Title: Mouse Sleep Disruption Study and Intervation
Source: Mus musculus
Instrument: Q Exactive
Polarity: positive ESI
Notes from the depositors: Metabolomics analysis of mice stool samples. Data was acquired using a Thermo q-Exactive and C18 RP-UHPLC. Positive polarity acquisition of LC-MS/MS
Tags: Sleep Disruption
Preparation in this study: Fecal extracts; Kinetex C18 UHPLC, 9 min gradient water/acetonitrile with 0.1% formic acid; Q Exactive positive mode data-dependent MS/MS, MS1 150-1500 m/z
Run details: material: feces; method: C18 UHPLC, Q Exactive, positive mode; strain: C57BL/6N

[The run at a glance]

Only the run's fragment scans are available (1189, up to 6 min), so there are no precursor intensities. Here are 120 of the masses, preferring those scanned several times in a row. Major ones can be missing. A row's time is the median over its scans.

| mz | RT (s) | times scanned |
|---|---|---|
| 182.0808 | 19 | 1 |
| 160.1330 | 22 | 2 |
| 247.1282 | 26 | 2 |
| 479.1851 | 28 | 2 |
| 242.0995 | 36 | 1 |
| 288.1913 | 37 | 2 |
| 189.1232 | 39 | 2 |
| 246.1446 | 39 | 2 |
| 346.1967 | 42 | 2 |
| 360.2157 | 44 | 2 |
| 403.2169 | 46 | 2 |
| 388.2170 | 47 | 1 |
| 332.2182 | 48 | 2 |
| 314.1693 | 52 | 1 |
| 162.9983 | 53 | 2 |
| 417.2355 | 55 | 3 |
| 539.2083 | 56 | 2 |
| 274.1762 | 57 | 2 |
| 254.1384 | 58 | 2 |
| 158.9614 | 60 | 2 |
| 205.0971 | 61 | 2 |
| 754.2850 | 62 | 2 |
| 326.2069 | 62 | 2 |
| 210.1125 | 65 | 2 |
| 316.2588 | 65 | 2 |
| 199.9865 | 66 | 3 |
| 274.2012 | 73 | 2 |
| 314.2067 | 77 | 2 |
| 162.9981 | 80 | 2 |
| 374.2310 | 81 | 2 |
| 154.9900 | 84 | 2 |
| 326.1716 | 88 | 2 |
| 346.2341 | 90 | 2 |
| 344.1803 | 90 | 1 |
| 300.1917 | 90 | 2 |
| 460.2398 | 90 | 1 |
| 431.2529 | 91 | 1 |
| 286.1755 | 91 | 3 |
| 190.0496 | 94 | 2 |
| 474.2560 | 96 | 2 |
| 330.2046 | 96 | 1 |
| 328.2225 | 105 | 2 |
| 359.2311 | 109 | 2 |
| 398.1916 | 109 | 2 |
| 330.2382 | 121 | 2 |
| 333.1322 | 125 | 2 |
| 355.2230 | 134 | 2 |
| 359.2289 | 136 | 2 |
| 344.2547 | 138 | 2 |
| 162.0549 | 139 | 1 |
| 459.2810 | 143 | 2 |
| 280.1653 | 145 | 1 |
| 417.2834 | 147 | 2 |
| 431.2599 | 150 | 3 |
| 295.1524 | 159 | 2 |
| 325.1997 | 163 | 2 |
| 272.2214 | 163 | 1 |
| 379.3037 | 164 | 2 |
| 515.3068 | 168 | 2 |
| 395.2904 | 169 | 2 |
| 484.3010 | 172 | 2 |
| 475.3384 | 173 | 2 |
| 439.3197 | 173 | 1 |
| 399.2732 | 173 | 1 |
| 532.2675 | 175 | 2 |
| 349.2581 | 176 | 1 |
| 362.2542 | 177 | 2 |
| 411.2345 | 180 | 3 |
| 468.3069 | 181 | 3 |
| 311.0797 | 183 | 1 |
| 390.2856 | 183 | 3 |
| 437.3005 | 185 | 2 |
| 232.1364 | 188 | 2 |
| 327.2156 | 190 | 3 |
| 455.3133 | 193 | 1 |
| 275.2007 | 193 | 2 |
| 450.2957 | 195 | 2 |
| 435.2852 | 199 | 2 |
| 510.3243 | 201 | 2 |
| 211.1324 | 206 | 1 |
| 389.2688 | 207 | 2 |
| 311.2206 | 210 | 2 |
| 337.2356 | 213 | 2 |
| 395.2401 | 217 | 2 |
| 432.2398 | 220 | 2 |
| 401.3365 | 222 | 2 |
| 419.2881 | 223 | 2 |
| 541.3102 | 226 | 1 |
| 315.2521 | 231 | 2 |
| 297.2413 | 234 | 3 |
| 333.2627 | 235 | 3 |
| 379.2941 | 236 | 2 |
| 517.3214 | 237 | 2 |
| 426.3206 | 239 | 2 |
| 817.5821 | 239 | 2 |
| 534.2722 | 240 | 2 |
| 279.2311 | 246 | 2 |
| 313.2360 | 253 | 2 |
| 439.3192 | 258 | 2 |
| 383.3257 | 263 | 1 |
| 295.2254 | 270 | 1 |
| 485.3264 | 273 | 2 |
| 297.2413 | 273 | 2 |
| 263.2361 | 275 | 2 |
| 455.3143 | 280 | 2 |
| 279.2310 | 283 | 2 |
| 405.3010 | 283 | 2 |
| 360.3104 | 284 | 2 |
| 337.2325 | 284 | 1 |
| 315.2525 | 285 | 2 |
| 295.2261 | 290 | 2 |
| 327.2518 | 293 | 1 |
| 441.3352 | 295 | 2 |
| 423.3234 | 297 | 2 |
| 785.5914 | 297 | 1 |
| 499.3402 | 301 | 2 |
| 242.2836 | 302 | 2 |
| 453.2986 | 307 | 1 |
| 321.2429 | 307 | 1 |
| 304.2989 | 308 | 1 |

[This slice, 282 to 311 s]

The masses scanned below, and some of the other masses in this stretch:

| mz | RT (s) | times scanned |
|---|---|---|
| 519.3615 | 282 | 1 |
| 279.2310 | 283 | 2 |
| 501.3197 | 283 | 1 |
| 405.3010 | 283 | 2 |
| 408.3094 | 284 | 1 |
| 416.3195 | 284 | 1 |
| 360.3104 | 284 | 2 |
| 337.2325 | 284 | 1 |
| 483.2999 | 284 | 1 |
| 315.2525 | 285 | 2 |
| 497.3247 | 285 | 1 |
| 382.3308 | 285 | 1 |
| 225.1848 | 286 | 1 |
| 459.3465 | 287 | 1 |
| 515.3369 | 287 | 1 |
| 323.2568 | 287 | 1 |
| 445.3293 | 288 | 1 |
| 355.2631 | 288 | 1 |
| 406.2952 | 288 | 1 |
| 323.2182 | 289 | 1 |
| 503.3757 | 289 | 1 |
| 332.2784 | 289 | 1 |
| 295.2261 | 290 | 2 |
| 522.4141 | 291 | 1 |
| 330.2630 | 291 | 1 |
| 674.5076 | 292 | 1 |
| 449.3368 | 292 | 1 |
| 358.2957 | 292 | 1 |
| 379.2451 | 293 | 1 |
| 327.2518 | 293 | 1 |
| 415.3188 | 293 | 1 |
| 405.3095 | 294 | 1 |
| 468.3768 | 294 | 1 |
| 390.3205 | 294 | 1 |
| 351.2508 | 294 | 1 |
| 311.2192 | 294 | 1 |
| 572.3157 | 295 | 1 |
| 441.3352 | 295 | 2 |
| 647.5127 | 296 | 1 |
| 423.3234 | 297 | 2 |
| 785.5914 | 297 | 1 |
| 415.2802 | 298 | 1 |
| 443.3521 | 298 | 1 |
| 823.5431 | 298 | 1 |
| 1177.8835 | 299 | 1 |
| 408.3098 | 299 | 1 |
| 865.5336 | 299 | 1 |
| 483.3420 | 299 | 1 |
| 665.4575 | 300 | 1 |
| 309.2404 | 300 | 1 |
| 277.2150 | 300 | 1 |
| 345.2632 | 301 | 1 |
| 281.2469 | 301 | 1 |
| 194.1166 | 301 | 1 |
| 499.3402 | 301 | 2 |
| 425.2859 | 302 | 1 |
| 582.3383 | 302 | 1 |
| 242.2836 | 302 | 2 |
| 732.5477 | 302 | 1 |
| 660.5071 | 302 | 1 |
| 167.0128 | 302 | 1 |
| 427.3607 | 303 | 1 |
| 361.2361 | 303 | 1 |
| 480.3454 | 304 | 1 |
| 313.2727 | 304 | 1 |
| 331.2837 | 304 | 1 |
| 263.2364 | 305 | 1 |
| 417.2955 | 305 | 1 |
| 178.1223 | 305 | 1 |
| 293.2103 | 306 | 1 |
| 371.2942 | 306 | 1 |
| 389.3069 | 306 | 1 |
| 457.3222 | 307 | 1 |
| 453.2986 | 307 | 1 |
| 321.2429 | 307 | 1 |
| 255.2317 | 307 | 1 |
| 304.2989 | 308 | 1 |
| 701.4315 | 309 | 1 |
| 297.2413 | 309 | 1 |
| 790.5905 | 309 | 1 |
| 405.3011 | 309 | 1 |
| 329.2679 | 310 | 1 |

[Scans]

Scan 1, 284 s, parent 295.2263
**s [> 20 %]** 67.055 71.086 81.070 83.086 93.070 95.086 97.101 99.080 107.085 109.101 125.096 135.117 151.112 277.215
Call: Ion formula C18H31O3+; adduct and structure open. (p = 1.00).
Assigned peaks:
67.055 C5H7+
71.086 C5H11+
81.070 C6H9+
83.086 C6H11+
93.070 C7H9+
95.086 C7H11+
97.101 C7H13+
99.080 C6H11O+
107.085 C8H11+
109.101 C8H13+
125.096 C8H13O+
135.117 C10H15+
151.112 C10H15O+
277.215 C18H29O2+ (H2O lost)

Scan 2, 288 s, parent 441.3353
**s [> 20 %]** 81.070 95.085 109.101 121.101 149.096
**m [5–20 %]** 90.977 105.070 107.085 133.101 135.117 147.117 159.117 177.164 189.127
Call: Ion formula C29H45O3+; adduct and structure open. (p = 1.00).
Chance of each structure:
13'-hydroxy-alpha-tocotrienol, CC(=CCCC(C)=CCCC(C)=CCCC1(C)CCc2c(C)c(O)c(C)c(C)c2O1)CO as [M+H]+ (0.10)
CC(C)C1=C2C3CCC4C(C)(CCC5C(C)(C)C(O)CCC54C)C3CCC2(C=O)CC1=O as [M+H]+ (0.06)
CC(=CCCC(C)=CCCC(C)=CCCC(C)(O)CCc1c(C)c(O)c(C)c(C)c1O)CO as [M+H-H2O]+ (0.04)
CC1C(=O)CCC2C3(C)CCC4CC5CC(C)(C)CCC5(C)CC4(C)C3C(=O)CC12C=O as [M+H]+ (0.03)
none of these (0.77)
Assigned peaks:
81.070 C6H9+
95.085 C7H11+
105.070 C8H9+
107.085 C8H11+
109.101 C8H13+
121.101 C9H13+
133.101 C10H13+
135.117 C10H15+
147.117 C11H15+
149.096 C10H13O+
159.117 C12H15+
177.164 C13H21+
189.127 C13H17O+

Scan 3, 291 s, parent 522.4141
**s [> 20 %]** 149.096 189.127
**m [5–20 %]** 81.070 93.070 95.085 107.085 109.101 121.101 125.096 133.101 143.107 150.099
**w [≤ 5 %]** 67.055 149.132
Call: Candidate ion formulas, none certain: C31H56NO5+, score 0.81. Assuming C31H56NO5+: assigned ions: 189.127 C13H17O+, 149.132 C11H17+, 149.096 C10H13O+, 143.107 C8H15O2+, 133.101 C10H13+, 125.096 C8H13O+, 121.101 C9H13+, 109.101 C8H13+, 107.085 C8H11+, 95.085 C7H11+, 93.070 C7H9+, 81.070 C6H9+, 67.055 C5H7+.

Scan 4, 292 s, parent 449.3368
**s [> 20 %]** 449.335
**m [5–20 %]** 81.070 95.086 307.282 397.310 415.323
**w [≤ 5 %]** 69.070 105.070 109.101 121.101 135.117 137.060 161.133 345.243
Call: Fragments with one fitting formula: 161.133 C12H17+, 135.117 C10H15+, 121.101 C9H13+, 109.101 C8H13+, 105.070 C8H9+, 95.086 C7H11+, 81.070 C6H9+, 69.070 C5H9+.

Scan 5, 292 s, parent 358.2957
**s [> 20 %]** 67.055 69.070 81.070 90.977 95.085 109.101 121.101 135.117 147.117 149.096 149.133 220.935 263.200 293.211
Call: Tentative composition C20H40NO4+. (p = 0.50).
Assigned peaks:
67.055 C5H7+
69.070 C5H9+
81.070 C6H9+
95.085 C7H11+
109.101 C8H13+
121.101 C9H13+
135.117 C10H15+
147.117 C11H15+
149.096 C10H13O+
149.133 C11H17+
263.200 C17H27O2+

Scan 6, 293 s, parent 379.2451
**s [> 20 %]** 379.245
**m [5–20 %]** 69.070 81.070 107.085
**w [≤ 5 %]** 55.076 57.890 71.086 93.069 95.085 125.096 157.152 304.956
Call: Tentative composition C20H36NaO5+. This ion alone may not settle the call. (p = 0.71).
Assigned peaks:
69.070 C5H9+
71.086 C5H11+
81.070 C6H9+
93.069 C7H9+
95.085 C7H11+
107.085 C8H11+
125.096 C8H13O+
379.245 C20H36NaO5+ (precursor)

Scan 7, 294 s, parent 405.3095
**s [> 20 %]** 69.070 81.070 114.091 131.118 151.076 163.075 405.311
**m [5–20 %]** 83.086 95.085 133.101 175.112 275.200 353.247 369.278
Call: Fragments with one fitting formula: 133.101 C10H13+, 95.085 C7H11+, 83.086 C6H11+, 81.070 C6H9+, 69.070 C5H9+. Candidate ion formulas, none certain: C24H41N2O3+, score 0.36.

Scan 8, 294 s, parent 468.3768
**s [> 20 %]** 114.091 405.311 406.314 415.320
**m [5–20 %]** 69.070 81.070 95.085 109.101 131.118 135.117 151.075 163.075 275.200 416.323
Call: Fragments with one fitting formula: 135.117 C10H15+, 109.101 C8H13+, 95.085 C7H11+, 81.070 C6H9+, 69.070 C5H9+.

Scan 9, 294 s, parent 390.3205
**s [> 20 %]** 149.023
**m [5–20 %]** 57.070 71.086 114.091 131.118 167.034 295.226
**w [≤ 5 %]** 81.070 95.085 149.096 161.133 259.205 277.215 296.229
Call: Ion formula C21H44NO5+; adduct and structure open. A better scan would help confirm this.

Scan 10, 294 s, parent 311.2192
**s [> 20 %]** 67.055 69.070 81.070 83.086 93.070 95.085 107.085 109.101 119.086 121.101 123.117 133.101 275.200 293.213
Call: Ion formula C18H31O4+; adduct and structure open. (p = 1.00).
Assigned peaks:
67.055 C5H7+
69.070 C5H9+
81.070 C6H9+
83.086 C6H11+
93.070 C7H9+
95.085 C7H11+
107.085 C8H11+
109.101 C8H13+
119.086 C9H11+
121.101 C9H13+
123.117 C9H15+
133.101 C10H13+
275.200 C18H27O2+ (2 H2O lost)
293.213 C18H29O3+ (H2O lost)

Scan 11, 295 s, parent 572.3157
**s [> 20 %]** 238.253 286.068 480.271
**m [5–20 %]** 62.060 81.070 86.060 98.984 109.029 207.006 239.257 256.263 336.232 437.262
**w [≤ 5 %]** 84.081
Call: Fragments with one fitting formula: 109.029 C6H5O2+, 86.060 C4H8NO+, 81.070 C6H9+, 62.060 C2H8NO+.

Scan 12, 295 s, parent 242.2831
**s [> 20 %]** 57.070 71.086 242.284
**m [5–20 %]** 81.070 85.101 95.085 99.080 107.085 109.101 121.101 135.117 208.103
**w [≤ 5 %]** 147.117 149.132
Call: Ion formula C16H36N+; adduct and structure open.

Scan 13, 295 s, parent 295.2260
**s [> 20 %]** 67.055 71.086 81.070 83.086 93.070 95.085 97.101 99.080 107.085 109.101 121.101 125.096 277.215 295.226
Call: Ion formula C18H31O3+; adduct and structure open. (p = 1.00).
Assigned peaks:
67.055 C5H7+
71.086 C5H11+
81.070 C6H9+
83.086 C6H11+
93.070 C7H9+
95.085 C7H11+
97.101 C7H13+
99.080 C6H11O+
107.085 C8H11+
109.101 C8H13+
121.101 C9H13+
125.096 C8H13O+
277.215 C18H29O2+ (H2O lost)
295.226 C18H31O3+ (precursor)

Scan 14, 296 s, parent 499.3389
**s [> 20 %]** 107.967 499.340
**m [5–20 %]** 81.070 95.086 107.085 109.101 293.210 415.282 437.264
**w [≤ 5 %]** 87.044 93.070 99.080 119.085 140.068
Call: Tentative composition C29H48NaO5+. A better scan would help confirm this.

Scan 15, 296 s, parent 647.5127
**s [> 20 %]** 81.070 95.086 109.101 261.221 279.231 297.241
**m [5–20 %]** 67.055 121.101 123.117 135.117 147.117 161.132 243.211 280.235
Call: Tentative composition C36H71O9+. This ion alone may not settle the call. (p = 0.62).
Assigned peaks:
67.055 C5H7+
81.070 C6H9+
95.086 C7H11+
109.101 C8H13+
121.101 C9H13+
123.117 C9H15+
135.117 C10H15+
147.117 C11H15+
161.132 C12H17+
243.211 C18H27+
261.221 C18H29O+
279.231 C18H31O2+
297.241 C18H33O3+

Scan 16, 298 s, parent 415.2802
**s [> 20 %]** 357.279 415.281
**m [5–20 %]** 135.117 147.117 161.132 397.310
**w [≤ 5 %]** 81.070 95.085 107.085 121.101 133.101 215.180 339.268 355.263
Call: Likely ChenoDeoxyCholic acid, CC(CCC(=O)O)C1CCC2C3C(O)CC4CC(O)CCC4(C)C3CCC12C or a close isomer (C24H40O4, [M+Na]+). (p = 0.85). Likely class: Steroids and steroid derivatives.
Assigned peaks:
81.070 C6H9+
95.085 C7H11+
107.085 C8H11+
121.101 C9H13+
133.101 C10H13+
135.117 C10H15+
147.117 C11H15+
161.132 C12H17+
215.180 C16H23+
339.268 C24H35O+
355.263 C24H35O2+
357.279 C24H37O2+
415.281 C24H40NaO4+ (precursor)

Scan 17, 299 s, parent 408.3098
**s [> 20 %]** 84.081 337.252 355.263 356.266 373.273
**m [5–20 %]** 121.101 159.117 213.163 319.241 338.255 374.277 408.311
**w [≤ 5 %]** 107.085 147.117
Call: Ion formula C24H42NO4+; adduct and structure open. (p = 1.00). Likely class: Steroids and steroid derivatives.
Assigned peaks:
107.085 C8H11+
121.101 C9H13+
147.117 C11H15+
159.117 C12H15+
213.163 C16H21+
319.241 C24H31+
337.252 C24H33O+
355.263 C24H35O2+ (2 H2O + NH3 lost)
373.273 C24H37O3+ (H2O + NH3 lost)
408.311 C24H42NO4+ (precursor)

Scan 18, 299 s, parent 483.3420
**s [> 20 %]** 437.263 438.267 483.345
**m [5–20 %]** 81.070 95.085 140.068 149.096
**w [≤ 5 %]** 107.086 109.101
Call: Tentative composition C29H48NaO4+. This ion alone may not settle the call. Some main peaks are unassigned, so the spectrum may be mixed.

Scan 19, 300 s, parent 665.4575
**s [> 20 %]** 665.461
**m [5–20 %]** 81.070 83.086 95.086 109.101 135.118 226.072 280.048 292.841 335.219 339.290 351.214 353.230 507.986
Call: C36H66NaO9+; most likely C36H66O9 as [M+Na]+. No structure assigned. A better scan would help confirm this. (p = 0.72).
Assigned peaks:
81.070 C6H9+
83.086 C6H11+
95.086 C7H11+
109.101 C8H13+
135.118 C10H15+
339.290 C21H39O3+
353.230 C18H34NaO5+
665.461 C36H66NaO9+ (precursor)

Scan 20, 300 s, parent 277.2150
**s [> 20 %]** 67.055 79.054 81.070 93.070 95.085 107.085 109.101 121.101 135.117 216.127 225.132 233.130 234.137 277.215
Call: Ion formula C18H29O2+; adduct and structure open. (p = 1.00).
Assigned peaks:
67.055 C5H7+
79.054 C6H7+
81.070 C6H9+
93.070 C7H9+
95.085 C7H11+
107.085 C8H11+
109.101 C8H13+
121.101 C9H13+
135.117 C10H15+
277.215 C18H29O2+ (precursor)

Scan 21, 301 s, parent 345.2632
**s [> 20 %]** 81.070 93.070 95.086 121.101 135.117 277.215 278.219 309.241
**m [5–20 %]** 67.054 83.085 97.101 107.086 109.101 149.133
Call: Tentatively the lipid FA 18:1;O3 methyl ester (C19H36O5, [M+H]+). (p = 0.52).
Assigned peaks:
67.054 C5H7+
81.070 C6H9+
83.085 C6H11+
93.070 C7H9+
95.086 C7H11+
97.101 C7H13+
107.086 C8H11+
109.101 C8H13+
121.101 C9H13+
135.117 C10H15+
149.133 C11H17+
277.215 C18H29O2+
309.241 C19H33O3+ (2 H2O lost)

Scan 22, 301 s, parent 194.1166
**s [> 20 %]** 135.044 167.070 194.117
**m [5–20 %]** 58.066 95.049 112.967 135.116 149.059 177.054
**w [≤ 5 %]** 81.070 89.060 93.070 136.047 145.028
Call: Ion formula C11H16NO2+; adduct and structure open. (p = 0.97).
Assigned peaks:
58.066 C3H8N+
81.070 C6H9+
93.070 C7H9+
95.049 C6H7O+ (C5H9NO lost)
135.044 C8H7O2+ (C3H9N lost)
135.116 C10H15+ (CHNO2 lost)
149.059 C9H9O2+ (C2H7N lost)
194.117 C11H16NO2+ (precursor)

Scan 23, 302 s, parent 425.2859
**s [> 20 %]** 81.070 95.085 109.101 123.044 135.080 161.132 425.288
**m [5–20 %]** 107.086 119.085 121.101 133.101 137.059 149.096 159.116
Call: Tentative composition C22H42NaO6+. This ion alone may not settle the call. (p = 0.71).
Assigned peaks:
81.070 C6H9+
95.085 C7H11+
107.086 C8H11+
109.101 C8H13+
119.085 C9H11+
121.101 C9H13+
123.044 C7H7O2+
133.101 C10H13+
135.080 C9H11O+
137.059 C8H9O2+
149.096 C10H13O+
159.116 C12H15+
161.132 C12H17+
425.288 C22H42NaO6+ (precursor)

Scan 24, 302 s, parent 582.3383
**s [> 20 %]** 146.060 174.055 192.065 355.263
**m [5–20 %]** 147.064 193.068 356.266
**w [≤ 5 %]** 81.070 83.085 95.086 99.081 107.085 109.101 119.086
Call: C34H48NO7+; most likely C34H47NO7 as [M+H]+. No structure assigned. A better scan would help confirm this. (p = 0.74).
Chance of each structure for C34H47NO7 [M+H]+:
CC(CCC(=O)O)C1CCC2C3C(O)CC4CC(OC(=O)CC5C(=O)Nc6ccccc65)CCC4(C)C3CC(O)C12C (in silico) (0.12)
none of these (0.88)
Assigned peaks:
146.060 C9H8NO+
174.055 C10H8NO2+
192.065 C10H10NO3+
355.263 C24H35O2+

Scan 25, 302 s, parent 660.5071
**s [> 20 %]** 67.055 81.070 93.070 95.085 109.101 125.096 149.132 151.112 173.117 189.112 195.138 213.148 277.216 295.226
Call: Elutes with scan 19, and the two masses fit one molecule, C36H66O9, as [M+Na]+ there and [M+NH4]+ here. That would make the ion C36H70NO9+.
Assigned peaks:
67.055 C5H7+
81.070 C6H9+
93.070 C7H9+
95.085 C7H11+
109.101 C8H13+
125.096 C8H13O+
149.132 C11H17+
151.112 C10H15O+
173.117 C9H17O3+
189.112 C9H17O4+
195.138 C12H19O2+
213.148 C12H21O3+
277.216 C18H29O2+
295.226 C18H31O3+

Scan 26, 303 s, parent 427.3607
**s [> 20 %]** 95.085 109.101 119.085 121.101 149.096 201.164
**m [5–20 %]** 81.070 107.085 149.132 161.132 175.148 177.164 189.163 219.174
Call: Fragments with one fitting formula: 161.132 C12H17+, 149.132 C11H17+, 121.101 C9H13+, 119.085 C9H11+, 109.101 C8H13+, 107.085 C8H11+, 95.085 C7H11+, 81.070 C6H9+. Candidate ion formulas, none certain: C23H47N4O3+, score 0.48.

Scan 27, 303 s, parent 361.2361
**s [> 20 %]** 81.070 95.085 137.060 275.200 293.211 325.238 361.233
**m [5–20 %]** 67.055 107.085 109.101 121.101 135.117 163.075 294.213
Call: Candidate ion formulas, none certain: C22H33O4+, score 0.72; C20H34NaO4+, score 0.16. Assuming C22H33O4+: fragment formulas: 293.211 C18H29O3+, 275.200 C18H27O2+, 163.075 C10H11O2+, 137.060 C8H9O2+, 135.117 C10H15+, 121.101 C9H13+, 109.101 C8H13+, 107.085 C8H11+, 95.085 C7H11+, 81.070 C6H9+, 67.055 C5H7+.

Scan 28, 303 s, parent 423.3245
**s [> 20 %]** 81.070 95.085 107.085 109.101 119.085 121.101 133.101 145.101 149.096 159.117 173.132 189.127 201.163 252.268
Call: Tentative composition C29H43O2+. (p = 0.84).
Assigned peaks:
81.070 C6H9+
95.085 C7H11+
107.085 C8H11+
109.101 C8H13+
119.085 C9H11+
121.101 C9H13+
133.101 C10H13+
145.101 C11H13+
149.096 C10H13O+
159.117 C12H15+
173.132 C13H17+
189.127 C13H17O+
201.163 C15H21+

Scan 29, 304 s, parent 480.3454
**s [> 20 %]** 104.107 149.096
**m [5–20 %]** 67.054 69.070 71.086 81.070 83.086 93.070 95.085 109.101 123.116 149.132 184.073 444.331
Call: Tentatively the lipid LPC O-16:1 (C24H50NO6P, [M+H]+). A better scan would help confirm this. (p = 0.59).
Assigned peaks:
67.054 C5H7+
69.070 C5H9+
71.086 C5H11+
81.070 C6H9+
83.086 C6H11+
93.070 C7H9+
95.085 C7H11+
104.107 C5H14NO+
109.101 C8H13+
123.116 C9H15+
149.096 C10H13O+
149.132 C11H17+
184.073 C5H15NO4P+

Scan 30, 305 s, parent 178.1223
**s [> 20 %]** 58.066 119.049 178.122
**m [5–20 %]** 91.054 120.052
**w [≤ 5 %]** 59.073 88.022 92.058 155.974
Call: Ion formula C11H16NO+; adduct and structure open. (p = 1.00).
Chance of each structure for C11H16NO [M]+:
(3-formylphenyl)methyl-trimethylazanium, C[N+](C)(C)Cc1cccc(C=O)c1 (0.34)
(2-formylphenyl)methyl-trimethylazanium, C[N+](C)(C)Cc1ccccc1C=O (0.27)
trimethyl(phenacyl)azanium, C[N+](C)(C)CC(=O)c1ccccc1 (0.16)
(4-formylphenyl)methyl-trimethylazanium, C[N+](C)(C)Cc1ccc(C=O)cc1 (0.04)
none of these (0.19)
Assigned peaks:
58.066 C3H8N+
91.054 C7H7+ (C4H9NO lost)
119.049 C8H7O+ (C3H9N lost)
178.122 C11H16NO+ (precursor)

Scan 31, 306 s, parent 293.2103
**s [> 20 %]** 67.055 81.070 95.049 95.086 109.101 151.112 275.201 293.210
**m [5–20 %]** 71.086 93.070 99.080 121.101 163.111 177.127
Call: Ion formula C18H29O3+; adduct and structure open. (p = 1.00).
Assigned peaks:
67.055 C5H7+
71.086 C5H11+
81.070 C6H9+
93.070 C7H9+
95.049 C6H7O+
95.086 C7H11+
99.080 C6H11O+
109.101 C8H13+
121.101 C9H13+
151.112 C10H15O+
163.111 C11H15O+
177.127 C12H17O+
275.201 C18H27O2+ (H2O lost)
293.210 C18H29O3+ (precursor)

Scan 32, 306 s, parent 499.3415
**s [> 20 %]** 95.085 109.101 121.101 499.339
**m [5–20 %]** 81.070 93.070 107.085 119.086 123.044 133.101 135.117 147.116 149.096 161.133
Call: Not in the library, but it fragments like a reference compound (CC(=CCCC(C)C1CCC2(C)C3=CCC4C(C)(C)C(=O)CCC4(C)C3CCC12C)C(=O)O) offset by +43.9898 = +CO2. 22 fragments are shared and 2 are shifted. Likely C31H46O5, observed as [M+H]+. The link is tentative.
Assigned peaks:
81.070 C6H9+
93.070 C7H9+
95.085 C7H11+
107.085 C8H11+
109.101 C8H13+
119.086 C9H11+
121.101 C9H13+
123.044 C7H7O2+
133.101 C10H13+
135.117 C10H15+
147.116 C11H15+
149.096 C10H13O+
161.133 C12H17+
499.339 C31H47O5+ (precursor)

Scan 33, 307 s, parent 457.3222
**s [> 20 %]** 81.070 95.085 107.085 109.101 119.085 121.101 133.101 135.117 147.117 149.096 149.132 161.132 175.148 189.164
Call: Fragments with one fitting formula: 161.132 C12H17+, 149.132 C11H17+, 147.117 C11H15+, 135.117 C10H15+, 133.101 C10H13+, 121.101 C9H13+, 119.085 C9H11+, 109.101 C8H13+, 107.085 C8H11+, 95.085 C7H11+, 81.070 C6H9+. Candidate ion formulas, none certain: C31H41N2O+, score 0.11.

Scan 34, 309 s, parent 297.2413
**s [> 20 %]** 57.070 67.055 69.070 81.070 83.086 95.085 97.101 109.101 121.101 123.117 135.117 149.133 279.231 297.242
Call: Ion formula C18H33O3+; adduct and structure open. (p = 1.00).
Assigned peaks:
57.070 C4H9+
67.055 C5H7+
69.070 C5H9+
81.070 C6H9+
83.086 C6H11+
95.085 C7H11+
97.101 C7H13+
109.101 C8H13+
121.101 C9H13+
123.117 C9H15+
135.117 C10H15+
149.133 C11H17+
279.231 C18H31O2+ (H2O lost)
297.242 C18H33O3+ (precursor)

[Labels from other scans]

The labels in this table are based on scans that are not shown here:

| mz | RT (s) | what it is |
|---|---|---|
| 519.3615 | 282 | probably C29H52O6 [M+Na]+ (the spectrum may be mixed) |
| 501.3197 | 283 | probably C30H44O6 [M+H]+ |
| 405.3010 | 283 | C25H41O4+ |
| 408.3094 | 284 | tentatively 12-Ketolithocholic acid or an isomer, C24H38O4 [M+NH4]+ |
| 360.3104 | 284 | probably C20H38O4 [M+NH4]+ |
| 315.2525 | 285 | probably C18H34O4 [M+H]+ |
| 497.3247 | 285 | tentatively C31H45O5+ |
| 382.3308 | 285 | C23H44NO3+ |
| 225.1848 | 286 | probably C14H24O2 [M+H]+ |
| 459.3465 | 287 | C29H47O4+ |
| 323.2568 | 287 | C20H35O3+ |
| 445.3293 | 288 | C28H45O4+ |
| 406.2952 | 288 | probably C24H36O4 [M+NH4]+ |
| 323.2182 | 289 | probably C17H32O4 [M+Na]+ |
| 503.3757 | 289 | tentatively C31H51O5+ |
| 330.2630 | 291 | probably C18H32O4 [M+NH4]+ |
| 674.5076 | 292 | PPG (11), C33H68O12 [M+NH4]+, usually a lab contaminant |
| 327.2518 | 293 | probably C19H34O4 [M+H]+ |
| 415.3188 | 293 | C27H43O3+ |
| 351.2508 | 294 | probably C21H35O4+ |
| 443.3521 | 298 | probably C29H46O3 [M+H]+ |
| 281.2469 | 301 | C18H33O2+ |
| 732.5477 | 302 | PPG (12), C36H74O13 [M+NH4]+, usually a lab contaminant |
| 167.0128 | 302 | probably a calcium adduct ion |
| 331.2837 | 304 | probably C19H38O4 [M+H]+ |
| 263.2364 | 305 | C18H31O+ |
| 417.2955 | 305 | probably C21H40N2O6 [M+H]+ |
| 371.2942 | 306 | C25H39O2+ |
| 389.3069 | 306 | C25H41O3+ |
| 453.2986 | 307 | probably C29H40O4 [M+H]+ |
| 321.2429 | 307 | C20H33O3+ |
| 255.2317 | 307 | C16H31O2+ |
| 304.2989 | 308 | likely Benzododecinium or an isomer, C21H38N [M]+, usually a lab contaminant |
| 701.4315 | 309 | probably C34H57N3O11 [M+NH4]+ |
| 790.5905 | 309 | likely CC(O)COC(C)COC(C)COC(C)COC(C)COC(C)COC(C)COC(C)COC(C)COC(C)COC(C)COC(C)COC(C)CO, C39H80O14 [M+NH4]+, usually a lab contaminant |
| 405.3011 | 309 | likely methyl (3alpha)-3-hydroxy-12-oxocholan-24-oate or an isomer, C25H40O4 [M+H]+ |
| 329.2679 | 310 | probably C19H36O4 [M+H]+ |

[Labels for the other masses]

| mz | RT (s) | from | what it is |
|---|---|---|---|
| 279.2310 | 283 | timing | probably [M+H-2H2O]+ of the molecule that gives 315.2525 (C18H34O4) |
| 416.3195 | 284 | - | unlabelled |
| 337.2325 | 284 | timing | probably [M+Na]+ of the molecule that gives 315.2525 (C18H34O4) |
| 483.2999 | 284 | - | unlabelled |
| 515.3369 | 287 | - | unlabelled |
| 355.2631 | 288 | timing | probably [M+H-2H2O]+ of the molecule that gives 408.3094 (tentatively 12-Ketolithocholic acid or an isomer) |
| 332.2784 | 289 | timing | probably [M+NH4]+ of the molecule that gives 315.2525 (C18H34O4) |
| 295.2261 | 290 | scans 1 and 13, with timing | probably [M+H-H2O]+ of the molecule that gives 330.2630 (C18H32O4) |
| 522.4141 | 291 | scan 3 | unlabelled |
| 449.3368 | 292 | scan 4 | unlabelled |
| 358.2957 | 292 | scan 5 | tentatively C20H40NO4+ |
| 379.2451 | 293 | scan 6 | tentatively C20H36NaO5+ |
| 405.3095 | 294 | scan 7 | unlabelled |
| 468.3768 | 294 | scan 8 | unlabelled |
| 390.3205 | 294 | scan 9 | probably C21H44NO5+ |
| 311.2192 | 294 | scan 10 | C18H31O4+ |
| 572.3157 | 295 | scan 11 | unlabelled |
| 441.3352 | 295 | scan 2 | C29H45O3+ |
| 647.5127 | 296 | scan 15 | tentatively C36H71O9+ |
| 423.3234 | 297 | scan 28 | tentatively C29H43O2+ |
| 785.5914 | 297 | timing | probably [2M+H]+ of the molecule that gives 415.2802 (likely ChenoDeoxyCholic acid or an isomer) |
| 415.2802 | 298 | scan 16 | likely ChenoDeoxyCholic acid or an isomer, C24H40O4 [M+Na]+ |
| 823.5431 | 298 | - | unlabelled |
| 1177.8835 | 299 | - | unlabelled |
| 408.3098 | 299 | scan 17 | C24H42NO4+ |
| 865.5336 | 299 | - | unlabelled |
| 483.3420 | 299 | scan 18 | tentatively C29H48NaO4+ (the spectrum may be mixed) |
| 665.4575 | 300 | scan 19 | probably C36H66O9 [M+Na]+ |
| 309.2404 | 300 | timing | probably [M+H-2H2O]+ of the molecule that gives 345.2632 (tentatively FA 18:1;O3 methyl ester) |
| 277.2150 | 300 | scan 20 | C18H29O2+ |
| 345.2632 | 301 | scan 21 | tentatively FA 18:1;O3 methyl ester, C19H36O5 [M+H]+ |
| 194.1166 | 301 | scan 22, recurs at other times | C11H16NO2+ (perhaps background, or a peak's tail) |
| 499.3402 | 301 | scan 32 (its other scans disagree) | probably C31H46O5 [M+H]+ |
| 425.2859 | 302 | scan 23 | tentatively C22H42NaO6+ |
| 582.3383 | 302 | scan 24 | probably C34H47NO7 [M+H]+ |
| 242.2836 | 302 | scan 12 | probably C16H36N+ |
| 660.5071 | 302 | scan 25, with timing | probably [M+NH4]+ of the molecule that gives 665.4575 (C36H66O9) |
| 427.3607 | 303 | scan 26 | unlabelled |
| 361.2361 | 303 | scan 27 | unlabelled |
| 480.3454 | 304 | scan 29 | tentatively LPC O-16:1, C24H50NO6P [M+H]+ |
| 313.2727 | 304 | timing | probably [M+H-H2O]+ of the molecule that gives 331.2837 (C19H38O4) |
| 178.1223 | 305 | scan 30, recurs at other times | C11H16NO+ (perhaps background, or a peak's tail) |
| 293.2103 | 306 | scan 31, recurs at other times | C18H29O3+ (perhaps background, or a peak's tail) |
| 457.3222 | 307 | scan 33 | unlabelled |
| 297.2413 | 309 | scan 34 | C18H33O3+ |

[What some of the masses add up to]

- At 284 s, 2 masses probably come from one molecule, tentatively 12-Ketolithocholic acid or an isomer (C24H38O4): 408.3094 [M+NH4]+ and 355.2631 [M+H-2H2O]+.
- At 285 s, 4 masses probably come from one molecule, C18H34O4: 315.2525 [M+H]+, 337.2325 [M+Na]+, 332.2784 [M+NH4]+ and 279.2310 [M+H-2H2O]+.
- At 291 s, 2 masses probably come from one molecule, C18H32O4: 330.2630 [M+NH4]+ and 295.2261 [M+H-H2O]+.
- At 298 s, 2 masses probably come from one molecule, likely ChenoDeoxyCholic acid or an isomer (C24H40O4): 415.2802 [M+Na]+ and 785.5914 [2M+H]+.
- At 300 s, 2 masses probably come from one molecule, C36H66O9: 665.4575 [M+Na]+ and 660.5071 [M+NH4]+.
- At 301 s, 2 masses probably come from one molecule, tentatively FA 18:1;O3 methyl ester (C19H36O5): 345.2632 [M+H]+ and 309.2404 [M+H-2H2O]+.
- At 304 s, 2 masses probably come from one molecule, C19H38O4: 331.2837 [M+H]+ and 313.2727 [M+H-H2O]+.